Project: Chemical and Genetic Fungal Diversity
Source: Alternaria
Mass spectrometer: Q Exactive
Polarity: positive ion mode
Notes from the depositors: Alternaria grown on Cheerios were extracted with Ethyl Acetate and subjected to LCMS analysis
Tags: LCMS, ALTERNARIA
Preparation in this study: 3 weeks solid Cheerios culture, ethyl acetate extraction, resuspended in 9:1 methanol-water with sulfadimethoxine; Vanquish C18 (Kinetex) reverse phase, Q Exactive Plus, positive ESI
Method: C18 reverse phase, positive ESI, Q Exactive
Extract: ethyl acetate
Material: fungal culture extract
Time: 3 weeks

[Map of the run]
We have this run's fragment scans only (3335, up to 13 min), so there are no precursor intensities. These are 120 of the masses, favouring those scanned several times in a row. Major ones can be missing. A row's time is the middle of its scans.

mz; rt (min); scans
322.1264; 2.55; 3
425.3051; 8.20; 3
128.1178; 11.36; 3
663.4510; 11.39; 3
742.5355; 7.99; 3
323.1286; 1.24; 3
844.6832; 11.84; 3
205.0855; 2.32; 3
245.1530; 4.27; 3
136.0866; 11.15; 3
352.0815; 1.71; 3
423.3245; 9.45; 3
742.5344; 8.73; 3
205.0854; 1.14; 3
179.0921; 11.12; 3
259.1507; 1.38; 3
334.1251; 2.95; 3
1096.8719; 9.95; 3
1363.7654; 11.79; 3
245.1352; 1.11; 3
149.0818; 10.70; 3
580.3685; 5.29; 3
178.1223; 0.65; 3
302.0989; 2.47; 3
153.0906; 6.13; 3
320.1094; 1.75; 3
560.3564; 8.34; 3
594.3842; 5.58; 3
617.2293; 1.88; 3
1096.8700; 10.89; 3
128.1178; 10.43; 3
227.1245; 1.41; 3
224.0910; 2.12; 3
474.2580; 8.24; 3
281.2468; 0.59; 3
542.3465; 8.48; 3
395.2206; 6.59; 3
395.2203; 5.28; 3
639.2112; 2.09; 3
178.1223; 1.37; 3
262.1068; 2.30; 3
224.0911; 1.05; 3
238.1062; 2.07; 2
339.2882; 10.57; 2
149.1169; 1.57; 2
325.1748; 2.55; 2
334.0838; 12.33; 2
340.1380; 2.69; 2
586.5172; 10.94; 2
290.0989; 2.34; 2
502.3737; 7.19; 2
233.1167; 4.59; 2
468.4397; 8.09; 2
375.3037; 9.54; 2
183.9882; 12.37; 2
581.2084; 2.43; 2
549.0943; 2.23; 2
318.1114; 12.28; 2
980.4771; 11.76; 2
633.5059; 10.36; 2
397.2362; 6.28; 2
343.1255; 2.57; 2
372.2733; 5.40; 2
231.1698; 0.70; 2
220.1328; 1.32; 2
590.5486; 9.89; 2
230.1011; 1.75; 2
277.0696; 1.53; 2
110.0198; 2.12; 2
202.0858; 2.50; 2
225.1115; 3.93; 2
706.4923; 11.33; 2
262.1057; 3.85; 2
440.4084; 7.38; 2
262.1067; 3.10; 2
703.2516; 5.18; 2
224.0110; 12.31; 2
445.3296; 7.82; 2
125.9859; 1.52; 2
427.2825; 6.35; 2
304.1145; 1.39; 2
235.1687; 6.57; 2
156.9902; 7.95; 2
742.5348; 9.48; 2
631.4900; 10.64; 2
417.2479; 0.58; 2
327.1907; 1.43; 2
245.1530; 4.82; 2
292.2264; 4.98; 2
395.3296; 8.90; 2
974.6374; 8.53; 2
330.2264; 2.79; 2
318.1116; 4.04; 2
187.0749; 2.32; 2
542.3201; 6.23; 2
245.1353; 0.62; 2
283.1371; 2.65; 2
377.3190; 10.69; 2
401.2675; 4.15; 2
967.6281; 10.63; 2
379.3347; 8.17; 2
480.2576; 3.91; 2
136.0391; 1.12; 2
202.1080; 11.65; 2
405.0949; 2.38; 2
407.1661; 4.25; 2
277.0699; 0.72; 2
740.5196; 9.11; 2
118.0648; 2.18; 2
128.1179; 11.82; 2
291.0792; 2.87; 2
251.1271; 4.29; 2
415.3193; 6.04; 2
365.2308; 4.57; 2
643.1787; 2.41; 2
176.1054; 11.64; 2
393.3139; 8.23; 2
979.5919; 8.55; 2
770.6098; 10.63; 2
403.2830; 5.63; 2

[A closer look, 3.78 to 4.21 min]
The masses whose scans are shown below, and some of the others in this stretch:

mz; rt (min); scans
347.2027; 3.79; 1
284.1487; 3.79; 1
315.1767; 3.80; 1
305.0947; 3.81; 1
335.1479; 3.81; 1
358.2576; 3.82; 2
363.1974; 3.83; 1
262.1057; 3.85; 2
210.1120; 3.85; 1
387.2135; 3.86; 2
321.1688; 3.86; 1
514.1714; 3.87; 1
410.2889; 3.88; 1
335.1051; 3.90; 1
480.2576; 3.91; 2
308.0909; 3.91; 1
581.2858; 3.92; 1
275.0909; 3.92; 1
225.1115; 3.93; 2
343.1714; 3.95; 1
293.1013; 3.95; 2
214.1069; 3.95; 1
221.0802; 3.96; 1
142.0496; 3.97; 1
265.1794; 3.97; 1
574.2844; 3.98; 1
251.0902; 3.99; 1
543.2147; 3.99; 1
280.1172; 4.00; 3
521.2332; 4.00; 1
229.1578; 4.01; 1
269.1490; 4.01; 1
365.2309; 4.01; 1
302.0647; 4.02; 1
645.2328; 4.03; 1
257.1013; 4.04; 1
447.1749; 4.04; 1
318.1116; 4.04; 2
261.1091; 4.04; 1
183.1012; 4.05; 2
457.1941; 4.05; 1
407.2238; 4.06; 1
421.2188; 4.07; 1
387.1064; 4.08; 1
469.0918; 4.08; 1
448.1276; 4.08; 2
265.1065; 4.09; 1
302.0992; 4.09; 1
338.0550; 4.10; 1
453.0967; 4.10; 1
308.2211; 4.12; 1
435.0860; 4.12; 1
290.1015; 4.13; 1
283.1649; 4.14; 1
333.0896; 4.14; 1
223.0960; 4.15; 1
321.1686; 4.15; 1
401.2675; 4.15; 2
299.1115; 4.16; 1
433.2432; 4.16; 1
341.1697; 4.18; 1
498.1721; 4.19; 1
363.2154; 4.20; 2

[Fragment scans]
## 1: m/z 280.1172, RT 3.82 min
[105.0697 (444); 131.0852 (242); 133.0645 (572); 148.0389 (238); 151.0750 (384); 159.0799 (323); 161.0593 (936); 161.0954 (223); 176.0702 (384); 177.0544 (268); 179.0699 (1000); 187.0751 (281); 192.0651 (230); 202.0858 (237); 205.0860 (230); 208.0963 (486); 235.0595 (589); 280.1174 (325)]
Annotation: Ion formula C14H18NO5+; adduct and structure open.
Assigned peaks: 105.0697: C8H9+ | 131.0852: C10H11+ | 133.0645: C9H9O+ | 148.0389: C8H6NO2+ | 151.0750: C9H11O2+ | 159.0799: C11H11O+ | 161.0593: C10H9O2+ | 161.0954: C11H13O+ | 176.0702: C10H10NO2+ | 177.0544: C10H9O3+ | 179.0699: C10H11O3+ | 187.0751: C12H11O2+ (loss of C2H7NO3) | 192.0651: C10H10NO3+ (loss of C4H8O2) | 202.0858: C12H12NO2+ (loss of C2H6O3) | 205.0860: C12H13O3+ (loss of C2H5NO2) | 208.0963: C11H14NO3+ (loss of C3H4O2) | 235.0595: C12H11O5+ (loss of C2H7N) | 280.1174: precursor
Chance of each structure: C=C1C(O)C2(C(=O)N1OC)C(=CCC)C=CC(=O)C2O as [M+H]+ 0.32 | CCC=C1C=CC(=O)C(O)C12C(=O)N(OC)C1(C)OC21 as [M+H]+ 0.08 | CC=CC1C=CC(=O)C(O)C12C(=O)N(OC)C(C)(O)C2O as [M+H-H2O]+ 0.04 | none of these 0.56

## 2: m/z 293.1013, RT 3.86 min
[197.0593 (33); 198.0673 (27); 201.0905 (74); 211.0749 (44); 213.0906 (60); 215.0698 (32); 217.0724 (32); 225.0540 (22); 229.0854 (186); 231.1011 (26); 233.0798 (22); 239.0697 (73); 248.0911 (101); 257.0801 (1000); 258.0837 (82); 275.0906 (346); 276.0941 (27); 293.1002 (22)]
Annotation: Level 2: Altenuene | C15H16O6 | [M+H]+ | COc1cc(O)c2c(c1)C1=CC(O)C(O)CC1(C)OC2=O Isomers are not excluded. Belongs to Organoheterocyclic compounds > Benzopyrans.
Assigned peaks: 197.0593: C13H9O2+ | 201.0905: C13H13O2+ (loss of C2H4O4) | 211.0749: C14H11O2+ | 213.0906: C14H13O2+ (loss of CH4O4) | 215.0698: C13H11O3+ (loss of C2H6O3) | 225.0540: C14H9O3+ | 229.0854: C14H13O3+ (loss of CH2O2 + H2O) | 231.1011: C14H15O3+ (loss of CH2O3) | 239.0697: C15H11O3+ (loss of 3 H2O) | 257.0801: C15H13O4+ (loss of 2 H2O) | 275.0906: C15H15O5+ (loss of H2O) | 293.1002: precursor

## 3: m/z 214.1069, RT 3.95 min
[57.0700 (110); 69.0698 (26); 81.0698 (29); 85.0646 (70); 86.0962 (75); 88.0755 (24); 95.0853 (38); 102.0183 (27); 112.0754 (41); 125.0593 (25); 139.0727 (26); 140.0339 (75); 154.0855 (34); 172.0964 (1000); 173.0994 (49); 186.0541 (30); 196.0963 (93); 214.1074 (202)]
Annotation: Ion formula C10H16NO4+; adduct and structure open.
Assigned peaks: 57.0700: C4H9+ | 85.0646: C5H9O+ | 86.0962: C5H12N+ | 112.0754: C6H10NO+ | 140.0339: C6H6NO3+ (loss of C4H10O) | 172.0964: C8H14NO3+ (loss of C2H2O) | 196.0963: C10H14NO3+ (loss of H2O) | 214.1074: precursor

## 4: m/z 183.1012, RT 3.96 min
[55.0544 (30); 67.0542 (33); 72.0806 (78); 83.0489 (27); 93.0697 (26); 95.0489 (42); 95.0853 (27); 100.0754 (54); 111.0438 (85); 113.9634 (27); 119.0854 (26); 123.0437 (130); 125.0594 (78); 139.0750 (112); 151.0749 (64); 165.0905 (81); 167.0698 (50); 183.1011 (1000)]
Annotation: C10H15O3+; most likely C10H14O3 as [M+H]+. No structure assigned.
Assigned peaks: 55.0544: C4H7+ | 67.0542: C5H7+ | 83.0489: C5H7O+ | 93.0697: C7H9+ (loss of C3H6O3) | 95.0489: C6H7O+ (loss of C4H8O2) | 95.0853: C7H11+ (loss of C3H4O3) | 111.0438: C6H7O2+ (loss of C4H8O) | 119.0854: C9H11+ (loss of CH2O2 + H2O) | 123.0437: C7H7O2+ (loss of C3H8O) | 125.0594: C7H9O2+ (loss of C3H6O) | 139.0750: C8H11O2+ (loss of C2H4O) | 151.0749: C9H11O2+ (loss of CH4O) | 165.0905: C10H13O2+ (loss of H2O) | 167.0698: C9H11O3+ (loss of CH4) | 183.1011: precursor

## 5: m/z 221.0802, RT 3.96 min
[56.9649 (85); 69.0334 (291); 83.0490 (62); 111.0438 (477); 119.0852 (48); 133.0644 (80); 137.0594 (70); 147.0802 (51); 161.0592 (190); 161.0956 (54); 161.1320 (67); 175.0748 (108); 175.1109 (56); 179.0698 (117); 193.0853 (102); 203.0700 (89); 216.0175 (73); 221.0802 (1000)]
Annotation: Ion formula C12H13O4+; adduct and structure open.
Assigned peaks: 69.0334: C4H5O+ | 83.0490: C5H7O+ | 111.0438: C6H7O2+ | 119.0852: C9H11+ | 133.0644: C9H9O+ (loss of C3H4O3) | 137.0594: C8H9O2+ (loss of C4H4O2) | 147.0802: C10H11O+ (loss of C2H2O3) | 161.0592: C10H9O2+ (loss of C2H4O2) | 175.0748: C11H11O2+ (loss of CH2O2) | 179.0698: C10H11O3+ (loss of C2H2O) | 193.0853: C11H13O3+ (loss of CO) | 203.0700: C12H11O3+ (loss of H2O) | 221.0802: precursor

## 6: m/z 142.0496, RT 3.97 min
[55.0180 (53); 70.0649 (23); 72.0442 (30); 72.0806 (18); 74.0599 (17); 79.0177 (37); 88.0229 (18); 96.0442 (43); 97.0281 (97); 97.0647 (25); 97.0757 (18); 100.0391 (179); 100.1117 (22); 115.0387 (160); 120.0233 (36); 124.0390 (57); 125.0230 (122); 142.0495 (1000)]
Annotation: Ion formula C6H8NO3+; adduct and structure open.
Assigned peaks: 55.0180: C3H3O+ (loss of C3H5NO2) | 70.0649: C4H8N+ (loss of C2O3) | 72.0442: C3H6NO+ (loss of C3H2O2) | 79.0177: C5H3O+ (loss of CH5NO2) | 96.0442: C5H6NO+ (loss of CH2O2) | 97.0281: C5H5O2+ (loss of CH3NO) | 100.0391: C4H6NO2+ (loss of C2H2O) | 115.0387: C5H7O3+ (loss of HCN) | 124.0390: C6H6NO2+ (loss of H2O) | 125.0230: C6H5O3+ (loss of NH3) | 142.0495: precursor

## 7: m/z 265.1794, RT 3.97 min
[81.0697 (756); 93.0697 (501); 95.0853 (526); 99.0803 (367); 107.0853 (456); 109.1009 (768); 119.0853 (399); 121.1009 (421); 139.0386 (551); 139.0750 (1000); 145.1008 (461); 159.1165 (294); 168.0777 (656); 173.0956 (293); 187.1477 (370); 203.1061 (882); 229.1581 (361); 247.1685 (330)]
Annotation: Ion formula C16H25O3+; adduct and structure open.
Assigned peaks: 81.0697: C6H9+ | 93.0697: C7H9+ | 95.0853: C7H11+ | 99.0803: C6H11O+ | 107.0853: C8H11+ | 109.1009: C8H13+ | 119.0853: C9H11+ | 121.1009: C9H13+ | 139.0386: C7H7O3+ | 139.0750: C8H11O2+ | 145.1008: C11H13+ | 159.1165: C12H15+ | 168.0777: C9H12O3+• | 187.1477: C14H19+ (loss of C2H6O3) | 203.1061: C13H15O2+ | 229.1581: C16H21O+ (loss of 2 H2O) | 247.1685: C16H23O2+ (loss of H2O)

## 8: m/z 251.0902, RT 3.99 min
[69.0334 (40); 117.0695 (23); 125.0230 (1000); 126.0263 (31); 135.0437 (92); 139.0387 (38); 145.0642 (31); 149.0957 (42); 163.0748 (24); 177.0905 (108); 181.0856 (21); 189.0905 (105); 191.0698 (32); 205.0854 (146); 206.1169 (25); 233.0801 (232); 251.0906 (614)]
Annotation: C13H15O5+; most likely C13H14O5 as [M+H]+. No structure assigned.
Assigned peaks: 125.0230: C6H5O3+ | 135.0437: C8H7O2+ | 149.0957: C10H13O+ | 177.0905: C11H13O2+ (loss of C2H2O3) | 189.0905: C12H13O2+ (loss of CH2O3) | 205.0854: C12H13O3+ (loss of CH2O2) | 233.0801: C13H13O4+ (loss of H2O) | 251.0906: precursor
Chance of each structure for C13H14O5 [M+H]+: COc1cc(C(C)=CC(C)=CC(=O)O)oc(=O)c1 (in silico) 0.07 | COc1cc(C2(C)CC(O)=CC=C2O)oc(=O)c1 0.03 | none of these 0.90

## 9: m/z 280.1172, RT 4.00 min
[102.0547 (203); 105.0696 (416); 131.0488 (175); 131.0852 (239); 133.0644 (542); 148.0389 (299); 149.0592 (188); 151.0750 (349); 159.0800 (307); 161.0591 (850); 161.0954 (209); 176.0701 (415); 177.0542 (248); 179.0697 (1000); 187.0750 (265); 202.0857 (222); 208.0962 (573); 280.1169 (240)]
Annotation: Ion formula C14H18NO5+; adduct and structure open.
Assigned peaks: 102.0547: C4H8NO2+ | 105.0696: C8H9+ | 131.0488: C9H7O+ | 131.0852: C10H11+ | 133.0644: C9H9O+ | 148.0389: C8H6NO2+ | 149.0592: C9H9O2+ | 151.0750: C9H11O2+ | 159.0800: C11H11O+ | 161.0591: C10H9O2+ | 161.0954: C11H13O+ | 176.0701: C10H10NO2+ | 177.0542: C10H9O3+ | 179.0697: C10H11O3+ | 187.0750: C12H11O2+ (loss of C2H7NO3) | 202.0857: C12H12NO2+ (loss of C2H6O3) | 208.0962: C11H14NO3+ (loss of C3H4O2) | 280.1169: precursor

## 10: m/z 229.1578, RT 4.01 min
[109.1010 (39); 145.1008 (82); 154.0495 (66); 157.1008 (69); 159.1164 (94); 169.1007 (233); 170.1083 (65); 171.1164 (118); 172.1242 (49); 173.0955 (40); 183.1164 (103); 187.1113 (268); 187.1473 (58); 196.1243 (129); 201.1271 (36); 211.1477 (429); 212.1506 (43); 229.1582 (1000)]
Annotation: Ion formula C16H21O+; adduct and structure open.
Assigned peaks: 109.1010: C8H13+ | 145.1008: C11H13+ (loss of C5H8O) | 157.1008: C12H13+ (loss of C4H8O) | 159.1164: C12H15+ (loss of C4H6O) | 169.1007: C13H13+ (loss of C3H8O) | 170.1083: C13H14+• | 171.1164: C13H15+ (loss of C3H6O) | 172.1242: C13H16+• | 173.0955: C12H13O+ (loss of C4H8) | 183.1164: C14H15+ (loss of C2H6O) | 187.1113: C13H15O+ (loss of C3H6) | 187.1473: C14H19+ (loss of C2H2O) | 196.1243: C15H16+• | 201.1271: C14H17O+ (loss of C2H4) | 211.1477: C16H19+ (loss of H2O) | 229.1582: precursor

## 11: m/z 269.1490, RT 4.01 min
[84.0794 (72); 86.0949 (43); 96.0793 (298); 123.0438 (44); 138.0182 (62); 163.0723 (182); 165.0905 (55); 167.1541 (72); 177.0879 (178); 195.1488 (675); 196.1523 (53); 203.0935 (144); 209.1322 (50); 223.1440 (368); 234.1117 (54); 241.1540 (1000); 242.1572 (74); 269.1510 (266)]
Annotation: C13H21N2O4+; most likely C13H20N2O4 as [M+H]+. No structure assigned.
Assigned peaks: 123.0438: C7H7O2+ | 138.0182: C6H4NO3+ | 165.0905: C10H13O2+ | 167.1541: C10H19N2+ | 195.1488: C11H19N2O+ (loss of C2H2O3) | 203.0935: C12H13NO2+• | 223.1440: C12H19N2O2+ (loss of CH2O2) | 234.1117: C13H16NO3+ (loss of H2O + NH3) | 241.1540: C12H21N2O3+ (loss of CO) | 269.1510: precursor
Chance of each structure for C13H20N2O4 [M+H]+: Gramipiperazine B, CCC(C)C1NC(=O)C2CCCC(C(=O)O)N2C1=O 0.25 | CC(C)CC1NC(=O)C2CCCC(C(=O)O)N2C1=O (in silico) 0.03 | none of these 0.72

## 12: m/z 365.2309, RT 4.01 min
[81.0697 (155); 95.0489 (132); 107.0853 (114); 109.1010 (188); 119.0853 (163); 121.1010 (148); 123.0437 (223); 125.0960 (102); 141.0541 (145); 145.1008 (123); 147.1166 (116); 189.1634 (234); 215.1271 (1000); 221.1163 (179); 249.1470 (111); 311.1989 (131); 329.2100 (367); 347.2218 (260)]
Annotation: Ion formula C21H33O5+; adduct and structure open.
Assigned peaks: 81.0697: C6H9+ | 95.0489: C6H7O+ | 107.0853: C8H11+ | 109.1010: C8H13+ | 119.0853: C9H11+ | 121.1010: C9H13+ | 123.0437: C7H7O2+ | 125.0960: C8H13O+ | 141.0541: C7H9O3+ | 145.1008: C11H13+ | 147.1166: C11H15+ | 189.1634: C14H21+ | 215.1271: C11H19O4+ | 221.1163: C13H17O3+ | 249.1470: C15H21O3+ | 311.1989: C21H27O2+ (loss of 3 H2O) | 329.2100: C21H29O3+ (loss of 2 H2O) | 347.2218: C21H31O4+ (loss of H2O)

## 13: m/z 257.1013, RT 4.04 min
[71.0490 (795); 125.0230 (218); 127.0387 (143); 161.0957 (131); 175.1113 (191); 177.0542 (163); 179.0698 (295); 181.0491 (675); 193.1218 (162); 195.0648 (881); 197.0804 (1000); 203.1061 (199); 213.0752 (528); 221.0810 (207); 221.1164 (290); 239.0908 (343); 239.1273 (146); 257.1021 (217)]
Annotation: C12H17O6+; most likely C12H16O6 as [M+H]+. No structure assigned.
Assigned peaks: 71.0490: C4H7O+ | 125.0230: C6H5O3+ | 127.0387: C6H7O3+ | 161.0957: C11H13O+ (loss of CH4O5) | 177.0542: C10H9O3+ | 179.0698: C10H11O3+ (loss of C2H6O3) | 181.0491: C9H9O4+ (loss of C3H8O2) | 195.0648: C10H11O4+ (loss of C2H6O2) | 197.0804: C10H13O4+ (loss of C2H4O2) | 213.0752: C10H13O5+ (loss of C2H4O) | 221.0810: C12H13O4+ (loss of 2 H2O) | 239.0908: C12H15O5+ (loss of H2O) | 257.1021: precursor
Chance of each structure for C12H16O6 [M+H]+: CC(O)Cc1cc2c(c(=O)o1)C(O)C(O)C(C)O2 0.38 | 3-butanoyl-6-(1,2-dihydroxypropyl)-4-hydroxypyran-2-one, CCCC(=O)c1c(O)cc(C(O)C(C)O)oc1=O 0.04 | none of these 0.58

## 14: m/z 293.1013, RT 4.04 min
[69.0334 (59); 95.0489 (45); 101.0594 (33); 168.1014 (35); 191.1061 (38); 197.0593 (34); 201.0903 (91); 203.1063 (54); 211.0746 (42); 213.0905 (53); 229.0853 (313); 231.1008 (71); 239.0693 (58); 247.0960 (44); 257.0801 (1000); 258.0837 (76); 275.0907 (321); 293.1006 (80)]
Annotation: C15H16O6, [M+H]+: Altenuene or an isomer (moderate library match). COc1cc(O)c2c(c1)C1=CC(O)C(O)CC1(C)OC2=O. Compound class: Benzopyrans.
Assigned peaks: 69.0334: C4H5O+ | 191.1061: C12H15O2+ | 197.0593: C13H9O2+ | 201.0903: C13H13O2+ (loss of C2H4O4) | 203.1063: C13H15O2+ (loss of C2H2O4) | 211.0746: C14H11O2+ | 213.0905: C14H13O2+ (loss of CH4O4) | 229.0853: C14H13O3+ (loss of CH2O2 + H2O) | 231.1008: C14H15O3+ (loss of CH2O3) | 239.0693: C15H11O3+ (loss of 3 H2O) | 257.0801: C15H13O4+ (loss of 2 H2O) | 275.0907: C15H15O5+ (loss of H2O) | 293.1006: precursor

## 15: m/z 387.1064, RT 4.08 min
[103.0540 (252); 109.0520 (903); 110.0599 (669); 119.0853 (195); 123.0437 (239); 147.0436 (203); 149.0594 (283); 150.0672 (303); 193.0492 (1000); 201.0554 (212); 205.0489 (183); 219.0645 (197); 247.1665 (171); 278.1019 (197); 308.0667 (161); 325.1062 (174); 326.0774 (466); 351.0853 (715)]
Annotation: C20H19O8+; most likely C20H18O8 as [M+H]+. No structure assigned.
Assigned peaks: 103.0540: C8H7+ | 119.0853: C9H11+ | 123.0437: C7H7O2+ | 147.0436: C9H7O2+ | 149.0594: C9H9O2+ | 150.0672: C9H10O2+• | 193.0492: C10H9O4+ | 205.0489: C11H9O4+ | 219.0645: C12H11O4+ | 308.0667: C18H12O5+• | 325.1062: C19H17O5+ (loss of CH2O3) | 326.0774: C18H14O6+• | 351.0853: C20H15O6+ (loss of 2 H2O)
Chance of each structure for C20H18O8 [M+H]+: DCA-CC, COc1cc(C2Oc3c(OC)cc(C=CC(=O)O)cc3C2C(=O)O)ccc1O 0.09 | COc1cc(C=CC(=O)O)ccc1Oc1cc(C=CC(=O)O)cc(OC)c1O 0.04 | none of these 0.87

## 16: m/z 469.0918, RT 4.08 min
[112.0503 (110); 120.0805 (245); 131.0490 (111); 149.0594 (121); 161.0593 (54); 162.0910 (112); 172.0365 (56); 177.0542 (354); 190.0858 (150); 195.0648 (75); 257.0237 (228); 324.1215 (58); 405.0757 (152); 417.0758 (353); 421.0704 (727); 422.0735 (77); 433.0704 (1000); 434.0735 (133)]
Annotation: Losses from the precursor: 2 H2O to 433.0704, CH2O2 + H2O to 405.0757. Small ions: 120.0805 C8H10N+, 112.0503 C4H6N3O+. No confident formula. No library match.

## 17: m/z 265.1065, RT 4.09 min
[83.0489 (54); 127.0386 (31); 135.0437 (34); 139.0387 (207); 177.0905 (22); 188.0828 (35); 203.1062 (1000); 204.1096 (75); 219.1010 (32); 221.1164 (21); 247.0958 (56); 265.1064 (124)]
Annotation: C14H17O5+; most likely C14H16O5 as [M+H]+. No structure assigned.
Assigned peaks: 83.0489: C5H7O+ | 139.0387: C7H7O3+ | 203.1062: C13H15O2+ (loss of CH2O3) | 247.0958: C14H15O4+ (loss of H2O) | 265.1064: precursor
Chance of each structure for C14H16O5 [M+H]+: Infectopyrone, COc1cc(C(C)=CC(C)=CC(=O)O)oc(=O)c1C 0.24 | COc1cc(C(C)C2OC(=O)C=C2C)oc(=O)c1C 0.09 | none of these 0.67

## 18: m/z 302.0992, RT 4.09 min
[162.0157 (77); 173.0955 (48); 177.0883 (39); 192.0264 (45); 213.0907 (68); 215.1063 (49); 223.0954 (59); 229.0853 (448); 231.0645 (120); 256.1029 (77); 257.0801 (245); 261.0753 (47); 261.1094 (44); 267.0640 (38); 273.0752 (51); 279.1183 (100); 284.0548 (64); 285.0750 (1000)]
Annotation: Ion formula C14H17NNaO5+; adduct and structure open. This ion alone may not settle the call.

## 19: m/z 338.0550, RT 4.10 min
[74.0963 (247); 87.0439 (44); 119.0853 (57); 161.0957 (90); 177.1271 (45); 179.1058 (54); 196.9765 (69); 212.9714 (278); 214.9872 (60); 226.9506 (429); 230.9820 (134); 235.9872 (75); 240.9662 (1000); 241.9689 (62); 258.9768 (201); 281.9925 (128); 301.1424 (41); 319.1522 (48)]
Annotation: Likely inorganic or metal-containing ion. This scan alone may not settle the call.

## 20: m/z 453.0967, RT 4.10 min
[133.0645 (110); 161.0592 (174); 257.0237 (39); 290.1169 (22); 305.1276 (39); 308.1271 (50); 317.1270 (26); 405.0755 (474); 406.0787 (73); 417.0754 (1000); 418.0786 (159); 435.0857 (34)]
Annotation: Ion formula probably C21H23Cl2N2O5+.
Assigned peaks: 133.0645: C9H9O+ | 161.0592: C10H9O2+ | 308.1271: C19H18NO3+ | 405.0755: C20H19Cl2N2O3+ (loss of CH4O2) | 417.0754: C21H19Cl2N2O3+ (loss of 2 H2O)

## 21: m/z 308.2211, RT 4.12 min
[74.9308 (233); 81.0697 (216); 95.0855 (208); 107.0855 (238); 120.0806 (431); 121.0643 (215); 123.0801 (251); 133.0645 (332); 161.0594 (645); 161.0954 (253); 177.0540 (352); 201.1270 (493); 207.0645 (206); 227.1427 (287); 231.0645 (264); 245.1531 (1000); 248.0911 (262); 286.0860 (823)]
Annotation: Ion formula C18H30NO3+; adduct and structure open.
Assigned peaks: 81.0697: C6H9+ | 95.0855: C7H11+ | 107.0855: C8H11+ | 120.0806: C8H10N+ | 121.0643: C8H9O+ | 123.0801: C8H11O+ | 133.0645: C9H9O+ | 161.0594: C10H9O2+ | 161.0954: C11H13O+ | 227.1427: C16H19O+ | 245.1531: C16H21O2+

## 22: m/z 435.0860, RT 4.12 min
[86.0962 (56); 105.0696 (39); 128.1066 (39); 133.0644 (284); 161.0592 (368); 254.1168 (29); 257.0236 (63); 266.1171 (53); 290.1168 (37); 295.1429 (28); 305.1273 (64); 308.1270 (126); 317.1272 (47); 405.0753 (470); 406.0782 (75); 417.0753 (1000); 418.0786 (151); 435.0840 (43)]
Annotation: C21H21Cl2N2O4+; most likely C21H20Cl2N2O4 as [M+H]+. No structure assigned.
Assigned peaks: 86.0962: C5H12N+ | 133.0644: C9H9O+ | 161.0592: C10H9O2+ | 257.0236: C11H11Cl2N2O+ | 266.1171: C17H16NO2+ | 305.1273: C19H17N2O2+ | 308.1270: C19H18NO3+ | 317.1272: C20H17N2O2+ | 405.0753: C20H19Cl2N2O3+ (loss of CH2O) | 417.0753: C21H19Cl2N2O3+ (loss of H2O) | 435.0840: precursor

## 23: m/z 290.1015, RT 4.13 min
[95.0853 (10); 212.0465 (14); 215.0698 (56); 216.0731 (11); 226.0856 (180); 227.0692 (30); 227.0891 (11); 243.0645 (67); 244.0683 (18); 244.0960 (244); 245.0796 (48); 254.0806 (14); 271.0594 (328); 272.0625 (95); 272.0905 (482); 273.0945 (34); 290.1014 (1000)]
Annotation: Ion formula C15H16NO5+; adduct and structure open.
Assigned peaks: 215.0698: C13H11O3+ (loss of C2H5NO2) | 226.0856: C14H12NO2+ (loss of CH2O2 + H2O) | 227.0692: C14H11O3+ (loss of CH5NO2) | 243.0645: C14H11O4+ (loss of CH5NO) | 244.0960: C14H14NO3+ (loss of CH2O2) | 245.0796: C14H13O4+ (loss of CH3NO) | 272.0905: C15H14NO4+ (loss of H2O) | 290.1014: precursor

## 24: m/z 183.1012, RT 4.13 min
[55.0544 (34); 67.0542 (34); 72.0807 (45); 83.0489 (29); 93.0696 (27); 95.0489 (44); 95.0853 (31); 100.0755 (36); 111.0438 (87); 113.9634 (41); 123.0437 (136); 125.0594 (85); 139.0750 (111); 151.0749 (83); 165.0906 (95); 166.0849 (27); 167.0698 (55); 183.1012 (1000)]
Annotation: C10H15O3+; most likely C10H14O3 as [M+H]+. No structure assigned.
Assigned peaks: 55.0544: C4H7+ | 67.0542: C5H7+ | 83.0489: C5H7O+ | 93.0696: C7H9+ (loss of C3H6O3) | 95.0489: C6H7O+ (loss of C4H8O2) | 95.0853: C7H11+ (loss of C3H4O3) | 111.0438: C6H7O2+ (loss of C4H8O) | 123.0437: C7H7O2+ (loss of C3H8O) | 125.0594: C7H9O2+ (loss of C3H6O) | 139.0750: C8H11O2+ (loss of C2H4O) | 151.0749: C9H11O2+ (loss of CH4O) | 165.0906: C10H13O2+ (loss of H2O) | 167.0698: C9H11O3+ (loss of CH4) | 183.1012: precursor

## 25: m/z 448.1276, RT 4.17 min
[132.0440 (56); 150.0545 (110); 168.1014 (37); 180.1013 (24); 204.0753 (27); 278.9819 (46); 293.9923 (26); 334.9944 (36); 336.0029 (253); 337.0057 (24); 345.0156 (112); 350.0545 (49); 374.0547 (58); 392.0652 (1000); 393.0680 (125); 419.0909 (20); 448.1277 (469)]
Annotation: Likely metal adduct ion.

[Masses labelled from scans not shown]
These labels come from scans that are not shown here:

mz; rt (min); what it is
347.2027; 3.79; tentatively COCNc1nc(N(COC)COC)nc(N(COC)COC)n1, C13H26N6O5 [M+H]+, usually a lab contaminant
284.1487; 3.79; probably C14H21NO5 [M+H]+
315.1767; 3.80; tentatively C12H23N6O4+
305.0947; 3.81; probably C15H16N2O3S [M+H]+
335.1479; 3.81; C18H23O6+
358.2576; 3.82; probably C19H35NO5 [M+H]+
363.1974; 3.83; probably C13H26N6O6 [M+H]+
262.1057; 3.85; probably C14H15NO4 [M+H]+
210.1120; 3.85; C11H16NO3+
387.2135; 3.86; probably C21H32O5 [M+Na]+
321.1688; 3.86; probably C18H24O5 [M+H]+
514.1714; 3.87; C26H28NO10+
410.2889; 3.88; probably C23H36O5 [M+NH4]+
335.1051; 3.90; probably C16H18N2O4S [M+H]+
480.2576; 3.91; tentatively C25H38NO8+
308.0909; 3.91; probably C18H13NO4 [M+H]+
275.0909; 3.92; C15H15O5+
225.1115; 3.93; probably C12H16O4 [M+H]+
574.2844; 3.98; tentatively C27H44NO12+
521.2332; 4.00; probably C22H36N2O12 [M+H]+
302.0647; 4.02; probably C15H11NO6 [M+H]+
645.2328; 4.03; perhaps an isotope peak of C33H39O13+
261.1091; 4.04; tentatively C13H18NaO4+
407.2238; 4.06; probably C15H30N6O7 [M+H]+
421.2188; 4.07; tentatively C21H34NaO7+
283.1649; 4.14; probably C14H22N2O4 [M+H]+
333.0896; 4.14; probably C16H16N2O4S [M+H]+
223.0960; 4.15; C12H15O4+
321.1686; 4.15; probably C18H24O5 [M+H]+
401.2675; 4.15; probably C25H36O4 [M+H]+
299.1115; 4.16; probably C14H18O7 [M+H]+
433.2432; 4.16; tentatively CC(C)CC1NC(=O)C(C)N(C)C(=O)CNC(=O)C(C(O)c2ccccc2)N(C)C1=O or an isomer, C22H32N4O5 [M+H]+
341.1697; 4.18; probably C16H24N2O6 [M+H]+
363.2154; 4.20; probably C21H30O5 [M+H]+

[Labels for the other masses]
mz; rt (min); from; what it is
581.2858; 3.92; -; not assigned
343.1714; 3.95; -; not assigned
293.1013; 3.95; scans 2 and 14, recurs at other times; putatively Altenuene, C15H16O6 [M+H]+ (perhaps background, or a peak's tail)
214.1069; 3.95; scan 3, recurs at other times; C10H16NO4+ (perhaps background, or a peak's tail)
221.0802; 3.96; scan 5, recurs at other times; C12H13O4+ (perhaps background, or a peak's tail)
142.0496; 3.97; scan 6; C6H8NO3+
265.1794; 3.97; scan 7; C16H25O3+
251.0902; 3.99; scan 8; probably C13H14O5 [M+H]+
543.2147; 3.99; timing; probably [M+Na]+ of the molecule that gives 521.2332 (C22H36N2O12)
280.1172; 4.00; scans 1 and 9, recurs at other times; C14H18NO5+ (perhaps background, or a peak's tail)
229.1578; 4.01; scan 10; C16H21O+
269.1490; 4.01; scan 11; probably C13H20N2O4 [M+H]+
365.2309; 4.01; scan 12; C21H33O5+
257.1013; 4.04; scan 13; probably C12H16O6 [M+H]+
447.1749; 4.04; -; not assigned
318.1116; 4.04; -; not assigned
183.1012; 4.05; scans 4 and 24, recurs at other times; probably C10H14O3 [M+H]+ (perhaps background, or a peak's tail)
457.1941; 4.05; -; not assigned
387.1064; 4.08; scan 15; probably C20H18O8 [M+H]+
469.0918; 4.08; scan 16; not assigned
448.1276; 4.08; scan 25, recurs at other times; probably a metal adduct ion (perhaps background, or a peak's tail)
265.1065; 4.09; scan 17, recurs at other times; probably C14H16O5 [M+H]+ (perhaps background, or a peak's tail)
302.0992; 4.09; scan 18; probably C14H17NNaO5+
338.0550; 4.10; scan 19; probably an inorganic or metal-containing ion
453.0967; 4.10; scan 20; tentatively C21H23Cl2N2O5+
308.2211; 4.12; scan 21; C18H30NO3+
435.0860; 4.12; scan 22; probably C21H20Cl2N2O4 [M+H]+
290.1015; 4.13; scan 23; C15H16NO5+
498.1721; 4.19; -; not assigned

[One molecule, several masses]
- At 4.00 min, 2 masses probably come from one molecule, C22H36N2O12: 521.2332 [M+H]+ and 543.2147 [M+Na]+.